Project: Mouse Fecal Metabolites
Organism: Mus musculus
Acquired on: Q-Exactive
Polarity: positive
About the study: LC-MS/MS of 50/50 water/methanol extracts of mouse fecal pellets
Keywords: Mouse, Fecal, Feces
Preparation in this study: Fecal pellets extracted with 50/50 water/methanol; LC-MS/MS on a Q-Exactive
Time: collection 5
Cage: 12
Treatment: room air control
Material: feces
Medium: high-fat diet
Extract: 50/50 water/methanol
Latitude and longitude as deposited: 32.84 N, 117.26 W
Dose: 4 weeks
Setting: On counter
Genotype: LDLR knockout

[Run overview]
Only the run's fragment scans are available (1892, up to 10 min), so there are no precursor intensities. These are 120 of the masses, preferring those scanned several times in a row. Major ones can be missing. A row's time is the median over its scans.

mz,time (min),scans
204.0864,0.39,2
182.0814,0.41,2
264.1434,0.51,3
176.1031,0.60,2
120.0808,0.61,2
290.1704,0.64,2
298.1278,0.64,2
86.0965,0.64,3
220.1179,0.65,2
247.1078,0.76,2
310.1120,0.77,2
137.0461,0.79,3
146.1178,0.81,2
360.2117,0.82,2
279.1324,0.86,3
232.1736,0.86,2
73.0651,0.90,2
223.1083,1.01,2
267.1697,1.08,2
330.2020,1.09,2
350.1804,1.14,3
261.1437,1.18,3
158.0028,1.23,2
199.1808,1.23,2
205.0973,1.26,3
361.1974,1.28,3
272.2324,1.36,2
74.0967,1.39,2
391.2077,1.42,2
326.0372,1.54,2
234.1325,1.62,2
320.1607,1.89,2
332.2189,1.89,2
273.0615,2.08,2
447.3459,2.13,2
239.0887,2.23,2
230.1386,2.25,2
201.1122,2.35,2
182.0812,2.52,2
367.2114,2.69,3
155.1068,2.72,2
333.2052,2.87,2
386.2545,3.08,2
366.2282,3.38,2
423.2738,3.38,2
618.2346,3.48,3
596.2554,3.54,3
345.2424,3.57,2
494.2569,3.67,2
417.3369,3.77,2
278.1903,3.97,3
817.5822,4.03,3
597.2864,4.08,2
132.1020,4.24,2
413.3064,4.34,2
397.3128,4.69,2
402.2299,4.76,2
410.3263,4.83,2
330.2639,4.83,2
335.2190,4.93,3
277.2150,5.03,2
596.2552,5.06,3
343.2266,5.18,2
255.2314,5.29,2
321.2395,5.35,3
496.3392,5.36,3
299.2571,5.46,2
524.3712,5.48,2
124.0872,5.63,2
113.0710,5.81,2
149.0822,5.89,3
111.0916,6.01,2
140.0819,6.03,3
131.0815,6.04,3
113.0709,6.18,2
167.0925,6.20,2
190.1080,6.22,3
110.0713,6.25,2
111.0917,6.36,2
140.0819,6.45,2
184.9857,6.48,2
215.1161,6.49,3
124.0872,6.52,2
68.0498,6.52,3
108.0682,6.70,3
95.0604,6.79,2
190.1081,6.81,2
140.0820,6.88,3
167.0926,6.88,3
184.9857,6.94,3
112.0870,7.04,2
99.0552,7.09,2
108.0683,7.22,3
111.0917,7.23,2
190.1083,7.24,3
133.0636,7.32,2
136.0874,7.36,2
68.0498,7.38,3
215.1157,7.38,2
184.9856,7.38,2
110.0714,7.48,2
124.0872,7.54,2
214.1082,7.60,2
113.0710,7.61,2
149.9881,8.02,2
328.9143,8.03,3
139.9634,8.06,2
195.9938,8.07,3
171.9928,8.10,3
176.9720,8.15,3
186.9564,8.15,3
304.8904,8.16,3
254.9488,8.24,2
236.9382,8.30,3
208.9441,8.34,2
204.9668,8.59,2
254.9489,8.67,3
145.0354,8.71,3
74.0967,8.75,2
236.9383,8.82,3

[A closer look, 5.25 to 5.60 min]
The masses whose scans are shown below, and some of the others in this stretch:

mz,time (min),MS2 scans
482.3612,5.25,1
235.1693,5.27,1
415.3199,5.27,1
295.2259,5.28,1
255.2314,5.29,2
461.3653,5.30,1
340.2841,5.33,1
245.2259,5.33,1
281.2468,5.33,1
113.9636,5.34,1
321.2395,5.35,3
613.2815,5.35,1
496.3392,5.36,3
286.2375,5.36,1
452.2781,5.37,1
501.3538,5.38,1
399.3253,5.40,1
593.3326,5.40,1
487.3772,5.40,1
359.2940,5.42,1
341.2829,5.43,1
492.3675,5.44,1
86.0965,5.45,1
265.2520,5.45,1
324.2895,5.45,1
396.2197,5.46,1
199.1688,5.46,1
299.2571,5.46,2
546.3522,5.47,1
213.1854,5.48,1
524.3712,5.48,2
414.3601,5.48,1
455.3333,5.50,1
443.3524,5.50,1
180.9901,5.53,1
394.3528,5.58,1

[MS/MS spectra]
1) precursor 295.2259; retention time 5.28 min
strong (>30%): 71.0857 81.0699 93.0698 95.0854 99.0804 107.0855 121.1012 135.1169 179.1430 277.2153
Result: Ion C18H31O3+, likely [M+H]+ of C18H30O3; structure open.
Fragment ions: m/z 71.0857 C5H11+ | m/z 81.0699 C6H9+ | m/z 93.0698 C7H9+ | m/z 95.0854 C7H11+ | m/z 99.0804 C6H11O+ | m/z 107.0855 C8H11+ | m/z 121.1012 C9H13+ | m/z 135.1169 C10H15+ | m/z 179.1430 C12H19O+ | m/z 277.2153 C18H29O2+ (H2O lost)

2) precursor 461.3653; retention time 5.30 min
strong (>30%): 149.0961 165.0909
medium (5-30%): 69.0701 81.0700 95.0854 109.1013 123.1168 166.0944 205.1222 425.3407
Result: Ion C29H49O4+, likely [M+H]+ of C29H48O4; structure open.
Fragment ions: m/z 69.0701 C5H9+ | m/z 81.0700 C6H9+ | m/z 95.0854 C7H11+ | m/z 109.1013 C8H13+ | m/z 123.1168 C9H15+ | m/z 149.0961 C10H13O+ | m/z 165.0909 C10H13O2+ | m/z 205.1222 C13H17O2+ | m/z 425.3407 C29H45O2+ (2 H2O lost)
Chance of each structure for C29H48O4 [M+H]+: 25% 13'-carboxy-alpha-tocopherol, Cc1c(C)c2c(c(C)c1O)CCC(C)(CCCC(C)CCCC(C)CCCC(C)C(=O)O)O2 | 4% CC(=CCCC(C)(O)CCc1c(C)c(O)c(C)c(C)c1O)CCC=C(C)CCCC(C)(C)O | 71% none of these

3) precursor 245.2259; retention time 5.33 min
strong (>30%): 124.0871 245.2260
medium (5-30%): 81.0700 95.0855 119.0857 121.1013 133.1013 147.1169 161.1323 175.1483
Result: The ion is C18H29+.
Fragment ions: m/z 81.0700 C6H9+ | m/z 95.0855 C7H11+ | m/z 119.0857 C9H11+ | m/z 121.1013 C9H13+ | m/z 133.1013 C10H13+ | m/z 147.1169 C11H15+ (C7H14 lost) | m/z 161.1323 C12H17+ (C6H12 lost) | m/z 175.1483 C13H19+ (C5H10 lost) | m/z 245.2260 precursor
Chance of each structure for C18H30O [M+H-H2O]+: 13% octadeca-7,9,12,15-tetraen-6-ol, CCC=CCC=CCC=CC=CC(O)CCCCC | 11% octadeca-3,6,10,12-tetraen-9-ol, CCC=CCC=CCC(O)C=CC=CCCCCC | 76% none of these

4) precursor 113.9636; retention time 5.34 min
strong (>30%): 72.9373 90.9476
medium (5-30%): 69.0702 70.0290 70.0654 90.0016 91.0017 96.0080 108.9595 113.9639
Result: Probably not a sample metabolite as such: iron adduct ion, FeC2H4NO+.

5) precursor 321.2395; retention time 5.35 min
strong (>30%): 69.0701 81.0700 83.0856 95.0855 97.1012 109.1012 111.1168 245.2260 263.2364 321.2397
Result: The ion is C18H34NaO3+. This ion alone may not settle the call.
Fragment ions: m/z 69.0701 C5H9+ | m/z 81.0700 C6H9+ | m/z 83.0856 C6H11+ | m/z 95.0855 C7H11+ | m/z 97.1012 C7H13+ | m/z 109.1012 C8H13+ | m/z 111.1168 C8H15+ | m/z 321.2397 precursor

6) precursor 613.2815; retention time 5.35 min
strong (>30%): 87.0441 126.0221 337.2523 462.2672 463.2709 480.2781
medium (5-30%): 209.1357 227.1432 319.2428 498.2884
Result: Ion formula probably C26H49N2O10S2+.
Fragment ions: m/z 87.0441 C4H7O2+ | m/z 126.0221 C2H8NO3S+ | m/z 209.1357 C13H21S+ | m/z 227.1432 C16H19O+ | m/z 498.2884 C23H48NO6S2+
Chance of each structure for C26H45NO10S2 [M+NH4]+: 17% 3-Sulfocholyltaurine, CC(CCC(=O)NCCS(=O)(=O)O)C1CCC2C3C(O)CC4CC(OS(=O)(=O)O)CCC4(C)C3CC(O)C12C | 5% CC(CCC(=O)NCCS(=O)(=O)O)C1CCC2C3C(OS(=O)(=O)O)C(O)C4CC(O)CCC4(C)C3CCC12C | 5% CC(CCC(=O)NCCS(=O)(=O)O)C1CCC2C3C(OS(=O)(=O)O)CC4CC(O)CCC4(C)C3CC(O)C12C | 73% none of these

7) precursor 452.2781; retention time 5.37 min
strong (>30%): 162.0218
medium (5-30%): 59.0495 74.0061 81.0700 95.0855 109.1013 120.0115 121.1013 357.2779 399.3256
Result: Tentatively CC(=O)NC(CS(=O)CC=C(C)CCC=C(C)CCC=C(C)CCC=C(C)C)C(=O)O (C25H41NO4S, [M+H]+).
Fragment ions: m/z 59.0495 C3H7O+ | m/z 74.0061 C2H4NS+ | m/z 81.0700 C6H9+ | m/z 95.0855 C7H11+ | m/z 109.1013 C8H13+ | m/z 120.0115 C3H6NO2S+ | m/z 121.1013 C9H13+ | m/z 162.0218 C5H8NO3S+ | m/z 357.2779 C24H37O2+ (CH5NO2S lost)
Chance of each structure for C25H41NO4S [M+H]+: 50% CC(=O)NC(CS(=O)CC=C(C)CCC=C(C)CCC=C(C)CCC=C(C)C)C(=O)O | 50% none of these

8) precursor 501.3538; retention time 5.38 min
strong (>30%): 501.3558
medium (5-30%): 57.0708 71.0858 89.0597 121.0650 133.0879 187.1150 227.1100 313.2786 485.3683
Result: Small ions: 89.0597 C4H9O2+, 71.0858 C5H11+, 57.0708 C4H9+. Often a marker: 89.0597 (polyethylene glycol unit); isomers are possible.

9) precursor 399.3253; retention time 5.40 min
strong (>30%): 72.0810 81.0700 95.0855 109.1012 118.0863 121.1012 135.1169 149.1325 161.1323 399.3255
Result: The ion is C27H43O2+. Class: Steroids and steroid derivatives.
Fragment ions: m/z 81.0700 C6H9+ | m/z 95.0855 C7H11+ | m/z 109.1012 C8H13+ | m/z 121.1012 C9H13+ | m/z 135.1169 C10H15+ | m/z 149.1325 C11H17+ | m/z 161.1323 C12H17+ | m/z 399.3255 precursor
Chance of each structure: 11% 3-hydroxy-5-cholestenoic acid, CC(CCCC(C)C1CCC2C3CC=C4CC(O)CCC4(C)C3CCC12C)C(=O)O as [M+H-H2O]+ | 8% 3beta,7beta-Dihydroxy-5beta-cholestan-26-oic acid, CC(CCCC(C)C1CCC2C3C(O)CC4CC(O)CCC4(C)C3CCC12C)C(=O)O as [M+H-2H2O]+ | 3% CC(CCC(O)C(C)C(=O)O)C1CCC2C3CCC4CC(O)CCC4(C)C3CCC12C as [M+H-2H2O]+ | 78% none of these

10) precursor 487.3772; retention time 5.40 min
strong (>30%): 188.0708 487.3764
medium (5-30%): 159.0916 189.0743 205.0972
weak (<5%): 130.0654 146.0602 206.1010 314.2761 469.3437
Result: Small ions: 159.0916 C10H11N2+, 130.0654 C9H8N+. Often a marker: 159.0916 (tryptophan immonium); isomers are possible.

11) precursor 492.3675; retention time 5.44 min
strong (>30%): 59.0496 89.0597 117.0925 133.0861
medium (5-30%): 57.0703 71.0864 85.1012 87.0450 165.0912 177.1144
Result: Ion formula probably C29H50NO5+. This ion alone may not settle the call.
Fragment ions: m/z 57.0703 C4H9+ | m/z 59.0496 C3H7O+ | m/z 71.0864 C5H11+ | m/z 85.1012 C6H13+ | m/z 87.0450 C4H7O2+ | m/z 165.0912 C10H13O2+

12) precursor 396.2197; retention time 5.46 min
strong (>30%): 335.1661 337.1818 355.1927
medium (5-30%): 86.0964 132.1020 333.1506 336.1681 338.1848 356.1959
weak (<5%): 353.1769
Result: Candidate ion formulas, none certain: C21H34NO4S+, score 0.51; C24H30NO4+, score 0.42. The first would be C21H33NO4S as [M+H]+. Under C21H34NO4S+: fragment formulas: 355.1927 C19H31O4S+, 353.1769 C19H29O4S+, 337.1818 C19H29O3S+, 335.1661 C19H27O3S+, 333.1506 C19H25O3S+, 132.1020 C6H14NO2+, 86.0964 C5H12N+.

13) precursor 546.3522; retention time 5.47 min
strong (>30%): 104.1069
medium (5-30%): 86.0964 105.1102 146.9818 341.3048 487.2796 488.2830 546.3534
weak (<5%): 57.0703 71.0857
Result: Ion C26H54NNaO7P+, likely [M+Na]+ of C26H54NO7P; structure open.
Fragment ions: m/z 86.0964 C5H12N+ | m/z 104.1069 C5H14NO+ | m/z 146.9818 C2H5NaO4P+ | m/z 341.3048 C21H41O3+ | m/z 487.2796 C23H45NaO7P+ (C3H9N lost) | m/z 546.3534 precursor

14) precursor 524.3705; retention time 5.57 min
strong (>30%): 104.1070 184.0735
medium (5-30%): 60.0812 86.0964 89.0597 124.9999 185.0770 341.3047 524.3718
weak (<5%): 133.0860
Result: Comes out with scan 13, and together they fit one molecule, C26H54NO7P, as [M+Na]+ there and [M+H]+ here. Lipid: LPC 18:0 (C26H54NO7P, [M+H]+).
Fragment ions: m/z 60.0812 C3H10N+ | m/z 86.0964 C5H12N+ | m/z 104.1070 C5H14NO+ | m/z 124.9999 C2H6O4P+ | m/z 184.0735 C5H15NO4P+ | m/z 341.3047 C21H41O3+ | m/z 524.3718 precursor

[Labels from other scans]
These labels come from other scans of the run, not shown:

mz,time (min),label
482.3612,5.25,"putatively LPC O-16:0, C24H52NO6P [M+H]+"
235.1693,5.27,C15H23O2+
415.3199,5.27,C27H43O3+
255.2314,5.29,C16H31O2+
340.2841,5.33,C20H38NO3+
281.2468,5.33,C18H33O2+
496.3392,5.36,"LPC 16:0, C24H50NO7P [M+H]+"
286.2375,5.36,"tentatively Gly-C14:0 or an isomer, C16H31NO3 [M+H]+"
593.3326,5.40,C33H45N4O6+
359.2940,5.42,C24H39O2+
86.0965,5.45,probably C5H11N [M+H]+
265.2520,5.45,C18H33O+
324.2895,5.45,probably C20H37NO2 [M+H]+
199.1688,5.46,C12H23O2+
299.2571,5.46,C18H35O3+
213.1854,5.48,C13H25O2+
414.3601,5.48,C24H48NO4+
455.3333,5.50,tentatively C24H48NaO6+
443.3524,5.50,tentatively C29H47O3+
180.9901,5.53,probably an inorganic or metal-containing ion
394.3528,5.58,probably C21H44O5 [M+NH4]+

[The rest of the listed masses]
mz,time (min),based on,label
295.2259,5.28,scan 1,probably C18H30O3 [M+H]+
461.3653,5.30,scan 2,probably C29H48O4 [M+H]+
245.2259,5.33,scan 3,C18H29+
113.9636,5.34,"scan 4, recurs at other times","probably an iron adduct ion (perhaps background, or a peak's tail)"
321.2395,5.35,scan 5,probably C18H34NaO3+
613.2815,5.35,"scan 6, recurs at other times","tentatively C26H49N2O10S2+ (perhaps background, or a peak's tail)"
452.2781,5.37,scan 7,"tentatively CC(=O)NC(CS(=O)CC=C(C)CCC=C(C)CCC=C(C)CCC=C(C)C)C(=O)O, C25H41NO4S [M+H]+"
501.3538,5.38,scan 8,unassigned
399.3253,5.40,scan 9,C27H43O2+
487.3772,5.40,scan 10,unassigned
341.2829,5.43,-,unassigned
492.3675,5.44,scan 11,tentatively C29H50NO5+
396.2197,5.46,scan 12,unassigned
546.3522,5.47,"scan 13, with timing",probably [M+Na]+ of the molecule that gives 524.3712 (LPC 18:0)
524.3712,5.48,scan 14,"LPC 18:0, C26H54NO7P [M+H]+"

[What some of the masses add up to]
- At 5.48 min, 2 masses probably come from one molecule, LPC 18:0 (C26H54NO7P): 524.3712 [M+H]+ and 546.3522 [M+Na]+.